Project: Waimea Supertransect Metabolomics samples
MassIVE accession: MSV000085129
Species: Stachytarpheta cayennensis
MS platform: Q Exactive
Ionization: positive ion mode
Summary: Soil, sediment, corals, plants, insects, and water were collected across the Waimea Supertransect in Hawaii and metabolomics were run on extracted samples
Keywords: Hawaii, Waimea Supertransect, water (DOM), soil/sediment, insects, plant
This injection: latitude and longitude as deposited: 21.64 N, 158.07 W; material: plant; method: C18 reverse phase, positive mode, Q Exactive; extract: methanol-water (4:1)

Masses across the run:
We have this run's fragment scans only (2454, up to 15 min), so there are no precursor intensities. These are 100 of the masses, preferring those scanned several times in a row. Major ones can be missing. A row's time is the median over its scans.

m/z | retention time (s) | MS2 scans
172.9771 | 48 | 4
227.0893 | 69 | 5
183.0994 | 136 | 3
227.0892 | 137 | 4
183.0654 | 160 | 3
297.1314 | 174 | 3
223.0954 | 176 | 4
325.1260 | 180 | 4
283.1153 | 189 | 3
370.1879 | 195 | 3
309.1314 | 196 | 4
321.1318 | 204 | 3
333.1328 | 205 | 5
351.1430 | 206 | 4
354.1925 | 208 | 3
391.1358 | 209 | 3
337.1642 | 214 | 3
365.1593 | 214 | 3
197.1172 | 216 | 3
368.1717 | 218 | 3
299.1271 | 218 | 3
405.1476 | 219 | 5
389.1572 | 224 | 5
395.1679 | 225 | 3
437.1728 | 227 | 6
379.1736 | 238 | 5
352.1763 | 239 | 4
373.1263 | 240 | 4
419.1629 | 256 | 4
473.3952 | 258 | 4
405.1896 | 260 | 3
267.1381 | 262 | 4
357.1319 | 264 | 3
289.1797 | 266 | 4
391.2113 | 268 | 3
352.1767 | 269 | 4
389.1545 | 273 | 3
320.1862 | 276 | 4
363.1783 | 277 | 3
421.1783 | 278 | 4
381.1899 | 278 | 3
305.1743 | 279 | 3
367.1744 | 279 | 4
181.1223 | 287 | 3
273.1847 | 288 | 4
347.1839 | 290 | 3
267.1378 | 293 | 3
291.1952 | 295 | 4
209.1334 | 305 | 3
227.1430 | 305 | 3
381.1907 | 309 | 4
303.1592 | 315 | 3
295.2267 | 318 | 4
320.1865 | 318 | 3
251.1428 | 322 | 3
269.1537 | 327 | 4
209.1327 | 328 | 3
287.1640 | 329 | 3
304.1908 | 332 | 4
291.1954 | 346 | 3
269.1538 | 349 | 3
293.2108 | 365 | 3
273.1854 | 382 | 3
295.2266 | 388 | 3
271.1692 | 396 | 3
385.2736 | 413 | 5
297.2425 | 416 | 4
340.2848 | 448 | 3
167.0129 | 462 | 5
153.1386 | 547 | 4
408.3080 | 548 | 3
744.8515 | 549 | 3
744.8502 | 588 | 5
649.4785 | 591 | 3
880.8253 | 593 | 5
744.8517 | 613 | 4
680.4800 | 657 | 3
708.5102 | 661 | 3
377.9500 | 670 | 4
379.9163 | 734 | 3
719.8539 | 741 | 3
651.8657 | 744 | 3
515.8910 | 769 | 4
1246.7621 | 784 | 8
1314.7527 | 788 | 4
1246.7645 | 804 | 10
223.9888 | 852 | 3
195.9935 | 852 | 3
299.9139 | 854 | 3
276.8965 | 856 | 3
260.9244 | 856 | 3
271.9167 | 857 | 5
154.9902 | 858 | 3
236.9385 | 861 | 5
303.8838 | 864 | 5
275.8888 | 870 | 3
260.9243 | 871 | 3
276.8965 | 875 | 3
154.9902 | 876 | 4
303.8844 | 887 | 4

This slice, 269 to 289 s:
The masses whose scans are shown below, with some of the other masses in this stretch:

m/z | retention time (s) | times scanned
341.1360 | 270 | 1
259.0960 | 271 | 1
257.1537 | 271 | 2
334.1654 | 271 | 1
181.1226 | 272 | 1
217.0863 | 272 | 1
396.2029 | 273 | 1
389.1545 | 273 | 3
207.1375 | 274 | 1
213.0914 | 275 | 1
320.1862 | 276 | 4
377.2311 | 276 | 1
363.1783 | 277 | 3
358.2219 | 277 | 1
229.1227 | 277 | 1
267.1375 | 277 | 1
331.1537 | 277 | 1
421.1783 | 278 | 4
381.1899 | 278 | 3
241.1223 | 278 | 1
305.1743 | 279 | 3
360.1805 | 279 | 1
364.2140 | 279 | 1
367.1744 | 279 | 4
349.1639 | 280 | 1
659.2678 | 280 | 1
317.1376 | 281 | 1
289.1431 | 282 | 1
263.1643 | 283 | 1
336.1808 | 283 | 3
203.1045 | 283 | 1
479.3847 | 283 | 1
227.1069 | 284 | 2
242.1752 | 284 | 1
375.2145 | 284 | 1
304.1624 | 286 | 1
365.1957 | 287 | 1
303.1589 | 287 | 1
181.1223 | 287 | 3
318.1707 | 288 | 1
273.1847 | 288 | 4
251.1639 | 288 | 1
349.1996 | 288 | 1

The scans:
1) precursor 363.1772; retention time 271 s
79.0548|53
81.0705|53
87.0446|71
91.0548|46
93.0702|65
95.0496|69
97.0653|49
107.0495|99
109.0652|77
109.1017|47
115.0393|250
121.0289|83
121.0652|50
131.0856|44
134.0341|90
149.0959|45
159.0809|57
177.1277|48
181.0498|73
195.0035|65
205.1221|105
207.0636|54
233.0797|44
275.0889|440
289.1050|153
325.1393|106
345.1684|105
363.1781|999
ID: Likely formula C18H28O6 ([M+Na]+, ion C18H28NaO6+). (p = 0.94).
Peak assignments: 363.1781 = C18H28NaO6+ precursor; 345.1684 = C18H26NaO5+; 289.1050 = C14H18NaO5+; 275.0889 = C13H16NaO5+; 233.0797 = C11H14NaO4+; 207.0636 = C9H12NaO4+; 205.1221 = C13H17O2+; 181.0498 = C9H9O4+; 177.1277 = C12H17O+; 159.0809 = C11H11O+; 149.0959 = C10H13O+; 131.0856 = C10H11+; 121.0652 = C8H9O+; 121.0289 = C7H5O2+; 115.0393 = C5H7O3+; 109.1017 = C8H13+; 109.0652 = C7H9O+; 107.0495 = C7H7O+; 97.0653 = C6H9O+; 95.0496 = C6H7O+; 93.0702 = C7H9+; 91.0548 = C7H7+; 87.0446 = C4H7O2+; 81.0705 = C6H9+; 79.0548 = C6H7+

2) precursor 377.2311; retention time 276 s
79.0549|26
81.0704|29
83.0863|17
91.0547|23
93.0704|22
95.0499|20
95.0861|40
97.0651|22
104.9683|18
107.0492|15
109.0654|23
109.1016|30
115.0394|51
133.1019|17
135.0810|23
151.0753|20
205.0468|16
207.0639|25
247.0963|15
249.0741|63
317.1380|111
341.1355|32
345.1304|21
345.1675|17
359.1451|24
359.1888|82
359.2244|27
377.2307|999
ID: By mass alone: 135.0810 C9H11O+, 133.1019 C10H13+, 115.0394 C5H7O3+, 109.1016 C8H13+, 109.0654 C7H9O+, 107.0492 C7H7O+, 97.0651 C6H9O+, 95.0861 C7H11+, 95.0499 C6H7O+, 93.0704 C7H9+, 91.0547 C7H7+, 83.0863 C6H11+, 81.0704 C6H9+, 79.0549 C6H7+. Commonly read as 91.0547 (benzyl or tropylium), though other structures fit.

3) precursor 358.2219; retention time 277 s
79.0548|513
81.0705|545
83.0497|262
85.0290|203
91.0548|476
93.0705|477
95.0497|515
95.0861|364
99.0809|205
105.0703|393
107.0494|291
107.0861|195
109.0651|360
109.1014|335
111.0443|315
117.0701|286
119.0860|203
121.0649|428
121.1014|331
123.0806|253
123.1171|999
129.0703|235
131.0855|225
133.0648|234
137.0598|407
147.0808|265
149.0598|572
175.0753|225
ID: Comes out with scan 1, and together they fit one molecule, C18H28O6, as [M+Na]+ there and [M+NH4]+ here. That would make the ion C18H32NO6+.
Peak assignments: 175.0753 = C11H11O2+; 149.0598 = C9H9O2+; 147.0808 = C10H11O+; 137.0598 = C8H9O2+; 133.0648 = C9H9O+; 131.0855 = C10H11+; 129.0703 = C10H9+; 123.1171 = C9H15+; 123.0806 = C8H11O+; 121.1014 = C9H13+; 121.0649 = C8H9O+; 119.0860 = C9H11+; 117.0701 = C9H9+; 111.0443 = C6H7O2+; 109.1014 = C8H13+; 109.0651 = C7H9O+; 107.0861 = C8H11+; 107.0494 = C7H7O+; 105.0703 = C8H9+; 99.0809 = C6H11O+; 95.0861 = C7H11+; 95.0497 = C6H7O+; 93.0705 = C7H9+; 91.0548 = C7H7+; 85.0290 = C4H5O2+; 83.0497 = C5H7O+; 81.0705 = C6H9+; 79.0548 = C6H7+

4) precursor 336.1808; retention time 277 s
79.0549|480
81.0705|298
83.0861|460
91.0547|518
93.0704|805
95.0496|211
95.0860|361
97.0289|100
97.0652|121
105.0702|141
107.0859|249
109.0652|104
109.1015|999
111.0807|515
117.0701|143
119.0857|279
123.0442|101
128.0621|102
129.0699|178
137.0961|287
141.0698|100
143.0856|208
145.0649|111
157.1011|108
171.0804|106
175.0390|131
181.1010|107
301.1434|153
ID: Likely formula C18H22O5 ([M+NH4]+, ion C18H26NO5+). (p = 0.94).
Peak assignments: 301.1434 = C18H21O4+; 181.1010 = C14H13+; 175.0390 = C10H7O3+; 171.0804 = C12H11O+; 157.1011 = C12H13+; 145.0649 = C10H9O+; 143.0856 = C11H11+; 141.0698 = C11H9+; 137.0961 = C9H13O+; 129.0699 = C10H9+; 128.0621 = C10H8+•; 123.0442 = C7H7O2+; 119.0857 = C9H11+; 117.0701 = C9H9+; 111.0807 = C7H11O+; 109.1015 = C8H13+; 109.0652 = C7H9O+; 107.0859 = C8H11+; 105.0702 = C8H9+; 97.0652 = C6H9O+; 97.0289 = C5H5O2+; 95.0860 = C7H11+; 95.0496 = C6H7O+; 93.0704 = C7H9+; 91.0547 = C7H7+; 83.0861 = C6H11+; 81.0705 = C6H9+; 79.0549 = C6H7+

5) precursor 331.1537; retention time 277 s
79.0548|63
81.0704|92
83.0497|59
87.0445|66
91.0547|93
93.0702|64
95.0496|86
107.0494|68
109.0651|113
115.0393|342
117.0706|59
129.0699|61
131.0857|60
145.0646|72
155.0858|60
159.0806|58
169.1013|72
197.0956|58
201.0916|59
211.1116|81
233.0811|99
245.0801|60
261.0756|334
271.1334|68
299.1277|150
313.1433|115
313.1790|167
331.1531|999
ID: Composition C19H23O5+; not identified further. (p = 0.97).
Peak assignments: 331.1531 = C19H23O5+ precursor; 313.1433 = C19H21O4+; 299.1277 = C18H19O4+; 271.1334 = C17H19O3+; 261.0756 = C14H13O5+; 233.0811 = C13H13O4+; 211.1116 = C15H15O+; 201.0916 = C13H13O2+; 197.0956 = C14H13O+; 169.1013 = C13H13+; 159.0806 = C11H11O+; 155.0858 = C12H11+; 145.0646 = C10H9O+; 131.0857 = C10H11+; 129.0699 = C10H9+; 117.0706 = C9H9+; 115.0393 = C5H7O3+; 109.0651 = C7H9O+; 107.0494 = C7H7O+; 95.0496 = C6H7O+; 93.0702 = C7H9+; 91.0547 = C7H7+; 87.0445 = C4H7O2+; 83.0497 = C5H7O+; 81.0704 = C6H9+; 79.0548 = C6H7+

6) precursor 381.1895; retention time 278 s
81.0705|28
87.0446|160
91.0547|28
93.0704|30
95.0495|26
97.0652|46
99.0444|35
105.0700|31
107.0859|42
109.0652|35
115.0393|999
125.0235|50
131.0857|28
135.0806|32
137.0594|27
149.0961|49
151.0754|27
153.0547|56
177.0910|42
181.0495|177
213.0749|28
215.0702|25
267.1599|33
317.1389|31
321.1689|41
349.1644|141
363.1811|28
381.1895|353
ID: Best ion formula, uncertain: C20H29O7+. A better scan would help confirm this. (p = 0.71).
Peak assignments: 381.1895 = C20H29O7+ precursor; 349.1644 = C19H25O6+; 321.1689 = C18H25O5+; 181.0495 = C9H9O4+; 177.0910 = C11H13O2+; 153.0547 = C8H9O3+; 149.0961 = C10H13O+; 125.0235 = C6H5O3+; 115.0393 = C5H7O3+; 107.0859 = C8H11+; 97.0652 = C6H9O+; 87.0446 = C4H7O2+

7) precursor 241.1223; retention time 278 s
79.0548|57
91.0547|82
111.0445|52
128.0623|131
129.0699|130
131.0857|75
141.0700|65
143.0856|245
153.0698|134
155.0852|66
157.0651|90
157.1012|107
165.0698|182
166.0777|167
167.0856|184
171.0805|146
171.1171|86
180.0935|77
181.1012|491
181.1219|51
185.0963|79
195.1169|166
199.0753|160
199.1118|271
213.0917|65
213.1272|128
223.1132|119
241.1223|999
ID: Composition C16H17O2+; not identified further. (p = 1.00).
Peak assignments: 241.1223 = C16H17O2+ precursor; 223.1132 = C16H15O+; 213.1272 = C15H17O+; 213.0917 = C14H13O2+; 199.1118 = C14H15O+; 199.0753 = C13H11O2+; 195.1169 = C15H15+; 185.0963 = C13H13O+; 181.1012 = C14H13+; 180.0935 = C14H12+•; 171.1171 = C13H15+; 171.0805 = C12H11O+; 167.0856 = C13H11+; 166.0777 = C13H10+•; 165.0698 = C13H9+; 157.1012 = C12H13+; 157.0651 = C11H9O+; 155.0852 = C12H11+; 153.0698 = C12H9+; 143.0856 = C11H11+; 141.0700 = C11H9+; 131.0857 = C10H11+; 129.0699 = C10H9+; 128.0623 = C10H8+•; 111.0445 = C6H7O2+; 91.0547 = C7H7+; 79.0548 = C6H7+

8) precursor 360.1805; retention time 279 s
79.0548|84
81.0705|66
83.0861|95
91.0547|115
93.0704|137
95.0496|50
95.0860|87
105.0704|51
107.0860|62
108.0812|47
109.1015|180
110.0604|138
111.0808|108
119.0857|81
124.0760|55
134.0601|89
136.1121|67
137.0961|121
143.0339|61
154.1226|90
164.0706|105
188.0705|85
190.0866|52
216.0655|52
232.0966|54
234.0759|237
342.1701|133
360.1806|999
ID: Composition C20H26NO5+; not identified further. (p = 0.99).
Peak assignments: 360.1806 = C20H26NO5+ precursor; 342.1701 = C20H24NO4+; 234.0759 = C12H12NO4+; 232.0966 = C13H14NO3+; 216.0655 = C12H10NO3+; 190.0866 = C11H12NO2+; 188.0705 = C11H10NO2+; 164.0706 = C9H10NO2+; 154.1226 = C9H16NO+; 143.0339 = C6H7O4+; 137.0961 = C9H13O+; 136.1121 = C9H14N+; 134.0601 = C8H8NO+; 124.0760 = C7H10NO+; 119.0857 = C9H11+; 111.0808 = C7H11O+; 110.0604 = C6H8NO+; 109.1015 = C8H13+; 108.0812 = C7H10N+; 107.0860 = C8H11+; 105.0704 = C8H9+; 95.0860 = C7H11+; 95.0496 = C6H7O+; 93.0704 = C7H9+; 91.0547 = C7H7+; 83.0861 = C6H11+; 81.0705 = C6H9+; 79.0548 = C6H7+

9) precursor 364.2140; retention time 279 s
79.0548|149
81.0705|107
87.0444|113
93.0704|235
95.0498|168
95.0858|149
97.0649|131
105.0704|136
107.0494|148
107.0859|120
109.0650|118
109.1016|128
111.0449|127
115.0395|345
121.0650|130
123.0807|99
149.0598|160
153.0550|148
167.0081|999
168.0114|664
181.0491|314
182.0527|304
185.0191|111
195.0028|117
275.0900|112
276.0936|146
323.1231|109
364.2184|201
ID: By mass alone: 153.0550 C8H9O3+, 123.0807 C8H11O+, 121.0650 C8H9O+, 115.0395 C5H7O3+, 111.0449 C6H7O2+, 109.1016 C8H13+, 109.0650 C7H9O+, 107.0859 C8H11+, 107.0494 C7H7O+, 105.0704 C8H9+, 97.0649 C6H9O+, 95.0858 C7H11+, 95.0498 C6H7O+, 93.0704 C7H9+, 87.0444 C4H7O2+, 81.0705 C6H9+, 79.0548 C6H7+.

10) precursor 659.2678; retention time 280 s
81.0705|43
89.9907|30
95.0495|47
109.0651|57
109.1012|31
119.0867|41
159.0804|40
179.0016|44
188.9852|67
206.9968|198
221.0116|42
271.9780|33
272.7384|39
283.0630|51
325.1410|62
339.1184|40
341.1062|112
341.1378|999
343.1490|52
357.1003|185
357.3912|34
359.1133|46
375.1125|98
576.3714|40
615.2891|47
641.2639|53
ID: Composition C32H44NaO13+; not identified further. (p = 0.96).
Peak assignments: 375.1125 = C12H23O13+; 359.1133 = C19H19O7+; 357.1003 = C10H22NaO12+; 343.1490 = C27H19+; 341.1062 = C10H22NaO11+; 339.1184 = C27H15+; 325.1410 = C18H22NaO4+; 283.0630 = C7H16NaO10+; 159.0804 = C11H11O+; 119.0867 = C9H11+; 109.0651 = C7H9O+; 95.0495 = C6H7O+; 81.0705 = C6H9+
Structure candidates for C32H44O13 [M+Na]+, most likely first: 0.14 briarlide E, CCCCCC(=O)OC1C(C)=CC2OC(=O)C3(C)OC23C(OC(C)=O)C2C(C)(O)C(OC(C)=O)C=CC2(C)C(OC(C)=O)C1O; 0.05 CCCCCC(=O)OC1C(C)=CC2OC(=O)C3(C)OC23C(OC(C)=O)C2C(C)(O)C(O)C=CC2(C)C(OC(C)=O)C1OC(C)=O; 0.81 not listed

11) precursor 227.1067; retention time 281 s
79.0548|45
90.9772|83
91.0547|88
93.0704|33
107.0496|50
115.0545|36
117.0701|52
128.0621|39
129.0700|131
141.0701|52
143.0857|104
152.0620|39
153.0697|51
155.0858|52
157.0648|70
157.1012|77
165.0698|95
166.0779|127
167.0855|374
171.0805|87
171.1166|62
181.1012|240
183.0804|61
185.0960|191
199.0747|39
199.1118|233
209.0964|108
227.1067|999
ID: Composition C15H15O2+; not identified further. (p = 1.00).
Peak assignments: 227.1067 = C15H15O2+ precursor; 209.0964 = C15H13O+; 199.1118 = C14H15O+; 185.0960 = C13H13O+; 183.0804 = C13H11O+; 181.1012 = C14H13+; 171.1166 = C13H15+; 171.0805 = C12H11O+; 167.0855 = C13H11+; 166.0779 = C13H10+•; 165.0698 = C13H9+; 157.1012 = C12H13+; 157.0648 = C11H9O+; 155.0858 = C12H11+; 153.0697 = C12H9+; 152.0620 = C12H8+•; 143.0857 = C11H11+; 141.0701 = C11H9+; 129.0700 = C10H9+; 128.0621 = C10H8+•; 117.0701 = C9H9+; 115.0545 = C9H7+; 107.0496 = C7H7O+; 93.0704 = C7H9+; 91.0547 = C7H7+; 79.0548 = C6H7+

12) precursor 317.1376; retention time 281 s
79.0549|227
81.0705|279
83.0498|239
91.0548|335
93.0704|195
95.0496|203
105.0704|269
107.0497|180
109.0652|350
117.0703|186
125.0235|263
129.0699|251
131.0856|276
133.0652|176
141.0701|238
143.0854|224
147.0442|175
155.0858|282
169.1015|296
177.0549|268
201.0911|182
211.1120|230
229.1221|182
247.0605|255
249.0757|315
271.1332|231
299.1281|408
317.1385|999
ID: Composition C18H21O5+; not identified further. (p = 0.99).
Peak assignments: 317.1385 = C18H21O5+ precursor; 299.1281 = C18H19O4+; 271.1332 = C17H19O3+; 249.0757 = C13H13O5+; 247.0605 = C13H11O5+; 229.1221 = C15H17O2+; 211.1120 = C15H15O+; 201.0911 = C13H13O2+; 177.0549 = C10H9O3+; 169.1015 = C13H13+; 155.0858 = C12H11+; 147.0442 = C9H7O2+; 143.0854 = C11H11+; 141.0701 = C11H9+; 133.0652 = C9H9O+; 131.0856 = C10H11+; 129.0699 = C10H9+; 125.0235 = C6H5O3+; 117.0703 = C9H9+; 109.0652 = C7H9O+; 107.0497 = C7H7O+; 105.0704 = C8H9+; 95.0496 = C6H7O+; 93.0704 = C7H9+; 91.0548 = C7H7+; 83.0498 = C5H7O+; 81.0705 = C6H9+; 79.0549 = C6H7+

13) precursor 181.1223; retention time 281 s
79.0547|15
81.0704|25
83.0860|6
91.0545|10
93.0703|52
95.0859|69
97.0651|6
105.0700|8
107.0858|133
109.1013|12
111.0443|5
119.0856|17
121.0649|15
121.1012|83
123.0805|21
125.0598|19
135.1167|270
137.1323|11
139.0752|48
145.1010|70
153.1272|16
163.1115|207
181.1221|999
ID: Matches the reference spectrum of Dihydroactinidiolide. Formula C11H16O2, ion [M+H]+, structure CC1(C)CCCC2(C)OC(=O)C=C12.
Peak assignments: 181.1221 = C11H17O2+ precursor; 163.1115 = C11H15O+; 153.1272 = C10H17O+; 145.1010 = C11H13+; 139.0752 = C8H11O2+; 137.1323 = C10H17+; 135.1167 = C10H15+; 125.0598 = C7H9O2+; 123.0805 = C8H11O+; 121.1012 = C9H13+; 121.0649 = C8H9O+; 119.0856 = C9H11+; 111.0443 = C6H7O2+; 109.1013 = C8H13+; 107.0858 = C8H11+; 105.0700 = C8H9+; 97.0651 = C6H9O+; 95.0859 = C7H11+; 93.0703 = C7H9+; 91.0545 = C7H7+; 83.0860 = C6H11+; 81.0704 = C6H9+; 79.0547 = C6H7+

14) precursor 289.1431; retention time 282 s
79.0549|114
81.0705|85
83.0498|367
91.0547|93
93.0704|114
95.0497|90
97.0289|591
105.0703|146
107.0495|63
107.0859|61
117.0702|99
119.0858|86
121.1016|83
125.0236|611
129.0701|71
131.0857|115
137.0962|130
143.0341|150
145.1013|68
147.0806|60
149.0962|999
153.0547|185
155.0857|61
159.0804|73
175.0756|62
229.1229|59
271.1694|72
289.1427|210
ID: Composition C17H21O4+; not identified further. (p = 1.00).
Peak assignments: 289.1427 = C17H21O4+ precursor; 229.1229 = C15H17O2+; 175.0756 = C11H11O2+; 159.0804 = C11H11O+; 155.0857 = C12H11+; 153.0547 = C8H9O3+; 149.0962 = C10H13O+; 147.0806 = C10H11O+; 145.1013 = C11H13+; 143.0341 = C6H7O4+; 137.0962 = C9H13O+; 131.0857 = C10H11+; 129.0701 = C10H9+; 125.0236 = C6H5O3+; 121.1016 = C9H13+; 119.0858 = C9H11+; 117.0702 = C9H9+; 107.0859 = C8H11+; 107.0495 = C7H7O+; 105.0703 = C8H9+; 97.0289 = C5H5O2+; 95.0497 = C6H7O+; 93.0704 = C7H9+; 91.0547 = C7H7+; 83.0498 = C5H7O+; 81.0705 = C6H9+; 79.0549 = C6H7+

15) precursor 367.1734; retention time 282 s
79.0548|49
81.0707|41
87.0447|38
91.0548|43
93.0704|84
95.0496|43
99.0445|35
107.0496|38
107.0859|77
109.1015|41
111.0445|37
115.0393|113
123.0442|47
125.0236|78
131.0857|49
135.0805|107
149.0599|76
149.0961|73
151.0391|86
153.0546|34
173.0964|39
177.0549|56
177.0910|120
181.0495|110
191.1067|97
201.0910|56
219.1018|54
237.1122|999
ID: Best ion formula, uncertain: C19H27O7+. (p = 0.50).
Peak assignments: 237.1122 = C13H17O4+; 219.1018 = C13H15O3+; 201.0910 = C13H13O2+; 191.1067 = C12H15O2+; 181.0495 = C9H9O4+; 177.0910 = C11H13O2+; 177.0549 = C10H9O3+; 151.0391 = C8H7O3+; 149.0961 = C10H13O+; 149.0599 = C9H9O2+; 135.0805 = C9H11O+; 131.0857 = C10H11+; 125.0236 = C6H5O3+; 123.0442 = C7H7O2+; 115.0393 = C5H7O3+; 109.1015 = C8H13+; 107.0859 = C8H11+; 95.0496 = C6H7O+; 93.0704 = C7H9+; 91.0548 = C7H7+; 81.0707 = C6H9+; 79.0548 = C6H7+

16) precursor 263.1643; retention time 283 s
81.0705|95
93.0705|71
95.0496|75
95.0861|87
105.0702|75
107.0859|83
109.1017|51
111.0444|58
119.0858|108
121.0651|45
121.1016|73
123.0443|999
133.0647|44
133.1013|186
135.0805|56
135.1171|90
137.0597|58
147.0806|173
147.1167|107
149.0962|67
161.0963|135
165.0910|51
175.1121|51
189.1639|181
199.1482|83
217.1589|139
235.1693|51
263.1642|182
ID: Composition C16H23O3+; not identified further. (p = 0.99).
Peak assignments: 263.1642 = C16H23O3+ precursor; 235.1693 = C15H23O2+; 217.1589 = C15H21O+; 199.1482 = C15H19+; 189.1639 = C14H21+; 175.1121 = C12H15O+; 165.0910 = C10H13O2+; 161.0963 = C11H13O+; 149.0962 = C10H13O+; 147.1167 = C11H15+; 147.0806 = C10H11O+; 137.0597 = C8H9O2+; 135.1171 = C10H15+; 135.0805 = C9H11O+; 133.1013 = C10H13+; 133.0647 = C9H9O+; 123.0443 = C7H7O2+; 121.1016 = C9H13+; 121.0651 = C8H9O+; 119.0858 = C9H11+; 111.0444 = C6H7O2+; 109.1017 = C8H13+; 107.0859 = C8H11+; 105.0702 = C8H9+; 95.0861 = C7H11+; 95.0496 = C6H7O+; 93.0705 = C7H9+; 81.0705 = C6H9+

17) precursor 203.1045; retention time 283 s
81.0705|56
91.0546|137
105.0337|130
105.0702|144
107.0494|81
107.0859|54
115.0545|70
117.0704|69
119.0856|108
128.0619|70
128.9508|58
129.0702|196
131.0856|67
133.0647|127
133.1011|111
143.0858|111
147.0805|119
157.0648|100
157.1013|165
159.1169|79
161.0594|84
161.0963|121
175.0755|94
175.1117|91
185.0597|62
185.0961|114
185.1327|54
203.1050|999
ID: Appears at about the same time as scan 13, and together they fit one molecule, C11H16O2, as [M+H]+ there and [M+Na]+ here. [M+Na]+ of C11H16O2, probably Dihydroactinidiolide, CC1(C)CCCC2(C)OC(=O)C=C12. Another ion of the same compound would help confirm this. (p = 0.81).
Peak assignments: 203.1050 = C11H16NaO2+ precursor; 161.0963 = C11H13O+; 147.0805 = C10H11O+; 143.0858 = C11H11+; 133.1011 = C10H13+; 133.0647 = C9H9O+; 131.0856 = C10H11+; 129.0702 = C10H9+; 119.0856 = C9H11+; 117.0704 = C9H9+; 115.0545 = C9H7+; 107.0859 = C8H11+; 107.0494 = C7H7O+; 105.0702 = C8H9+; 105.0337 = C7H5O+; 91.0546 = C7H7+; 81.0705 = C6H9+

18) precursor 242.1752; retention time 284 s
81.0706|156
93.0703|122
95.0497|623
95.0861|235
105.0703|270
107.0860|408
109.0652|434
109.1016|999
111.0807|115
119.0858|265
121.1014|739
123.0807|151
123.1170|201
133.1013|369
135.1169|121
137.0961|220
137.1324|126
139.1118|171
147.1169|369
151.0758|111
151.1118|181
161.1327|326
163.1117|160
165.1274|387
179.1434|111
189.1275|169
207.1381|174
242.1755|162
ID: Composition C13H24NO3+; not identified further. (p = 1.00).
Peak assignments: 242.1755 = C13H24NO3+ precursor; 207.1381 = C13H19O2+; 189.1275 = C13H17O+; 179.1434 = C12H19O+; 165.1274 = C11H17O+; 163.1117 = C11H15O+; 161.1327 = C12H17+; 151.1118 = C10H15O+; 147.1169 = C11H15+; 139.1118 = C9H15O+; 137.1324 = C10H17+; 137.0961 = C9H13O+; 135.1169 = C10H15+; 133.1013 = C10H13+; 123.1170 = C9H15+; 123.0807 = C8H11O+; 121.1014 = C9H13+; 119.0858 = C9H11+; 111.0807 = C7H11O+; 109.1016 = C8H13+; 109.0652 = C7H9O+; 107.0860 = C8H11+; 105.0703 = C8H9+; 95.0861 = C7H11+; 95.0497 = C6H7O+; 93.0703 = C7H9+; 81.0706 = C6H9+

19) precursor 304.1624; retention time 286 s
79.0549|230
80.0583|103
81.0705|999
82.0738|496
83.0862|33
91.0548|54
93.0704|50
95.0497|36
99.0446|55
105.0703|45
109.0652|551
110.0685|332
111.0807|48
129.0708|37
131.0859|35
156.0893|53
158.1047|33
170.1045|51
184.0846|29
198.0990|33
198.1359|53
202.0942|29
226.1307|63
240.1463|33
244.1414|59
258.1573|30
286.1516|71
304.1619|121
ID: Best ion formula, uncertain: C18H23O4+. What was isolated is the M+1 isotope of that ion. (p = 0.88)

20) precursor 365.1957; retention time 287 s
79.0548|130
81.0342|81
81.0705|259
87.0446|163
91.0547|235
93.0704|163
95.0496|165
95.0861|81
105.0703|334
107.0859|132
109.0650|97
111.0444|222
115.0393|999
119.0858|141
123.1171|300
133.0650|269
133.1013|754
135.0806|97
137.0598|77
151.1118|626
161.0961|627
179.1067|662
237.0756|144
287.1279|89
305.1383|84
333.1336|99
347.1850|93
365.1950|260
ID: Composition C20H29O6+; not identified further. (p = 1.00).
Peak assignments: 365.1950 = C20H29O6+ precursor; 347.1850 = C20H27O5+; 305.1383 = C17H21O5+; 287.1279 = C17H19O4+; 237.0756 = C12H13O5+; 179.1067 = C11H15O2+; 161.0961 = C11H13O+; 151.1118 = C10H15O+; 137.0598 = C8H9O2+; 135.0806 = C9H11O+; 133.1013 = C10H13+; 133.0650 = C9H9O+; 123.1171 = C9H15+; 119.0858 = C9H11+; 115.0393 = C5H7O3+; 111.0444 = C6H7O2+; 109.0650 = C7H9O+; 107.0859 = C8H11+; 105.0703 = C8H9+; 95.0861 = C7H11+; 95.0496 = C6H7O+; 93.0704 = C7H9+; 91.0547 = C7H7+; 87.0446 = C4H7O2+; 81.0705 = C6H9+; 81.0342 = C5H5O+; 79.0548 = C6H7+

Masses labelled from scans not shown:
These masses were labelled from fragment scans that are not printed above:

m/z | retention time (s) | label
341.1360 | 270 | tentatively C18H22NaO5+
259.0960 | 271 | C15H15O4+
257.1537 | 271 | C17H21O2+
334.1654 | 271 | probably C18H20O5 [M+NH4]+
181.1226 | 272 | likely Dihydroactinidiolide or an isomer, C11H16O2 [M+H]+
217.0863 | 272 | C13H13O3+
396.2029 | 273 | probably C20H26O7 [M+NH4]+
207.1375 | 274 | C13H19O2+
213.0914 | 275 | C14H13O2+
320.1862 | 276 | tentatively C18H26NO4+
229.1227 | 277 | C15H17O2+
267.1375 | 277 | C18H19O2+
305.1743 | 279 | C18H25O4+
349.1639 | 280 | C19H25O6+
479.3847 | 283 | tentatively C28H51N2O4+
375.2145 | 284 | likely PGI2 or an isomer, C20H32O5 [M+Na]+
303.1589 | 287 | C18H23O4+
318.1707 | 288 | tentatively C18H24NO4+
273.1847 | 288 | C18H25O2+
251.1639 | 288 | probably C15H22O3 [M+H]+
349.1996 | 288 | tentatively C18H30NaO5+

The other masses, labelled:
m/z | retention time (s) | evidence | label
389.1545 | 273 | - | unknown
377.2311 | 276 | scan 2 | unknown
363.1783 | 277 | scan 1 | probably C18H28O6 [M+Na]+
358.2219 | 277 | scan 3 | tentatively C18H32NO6+
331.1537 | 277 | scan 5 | C19H23O5+
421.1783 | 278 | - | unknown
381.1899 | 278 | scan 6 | tentatively C20H29O7+
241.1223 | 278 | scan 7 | C16H17O2+
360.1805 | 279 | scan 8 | C20H26NO5+
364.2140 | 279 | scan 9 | unknown
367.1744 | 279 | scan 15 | tentatively C19H27O7+
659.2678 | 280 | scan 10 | C32H44NaO13+
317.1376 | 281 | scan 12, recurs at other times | C18H21O5+ (perhaps background, or a peak's tail)
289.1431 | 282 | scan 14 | C17H21O4+
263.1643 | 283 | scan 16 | C16H23O3+
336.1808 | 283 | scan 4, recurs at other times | probably C18H22O5 [M+NH4]+ (perhaps background, or a peak's tail)
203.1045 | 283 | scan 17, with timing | probably [M+Na]+ of the molecule that gives 181.1223 (putatively Dihydroactinidiolide)
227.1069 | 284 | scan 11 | C15H15O2+
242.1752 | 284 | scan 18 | C13H24NO3+
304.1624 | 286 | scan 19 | perhaps an isotope peak of C18H23O4+
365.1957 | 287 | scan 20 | C20H29O6+
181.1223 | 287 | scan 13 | putatively Dihydroactinidiolide, C11H16O2 [M+H]+

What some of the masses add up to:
- At 287 s, 2 masses probably come from one molecule, putatively Dihydroactinidiolide (C11H16O2): 181.1223 [M+H]+ and 203.1045 [M+Na]+.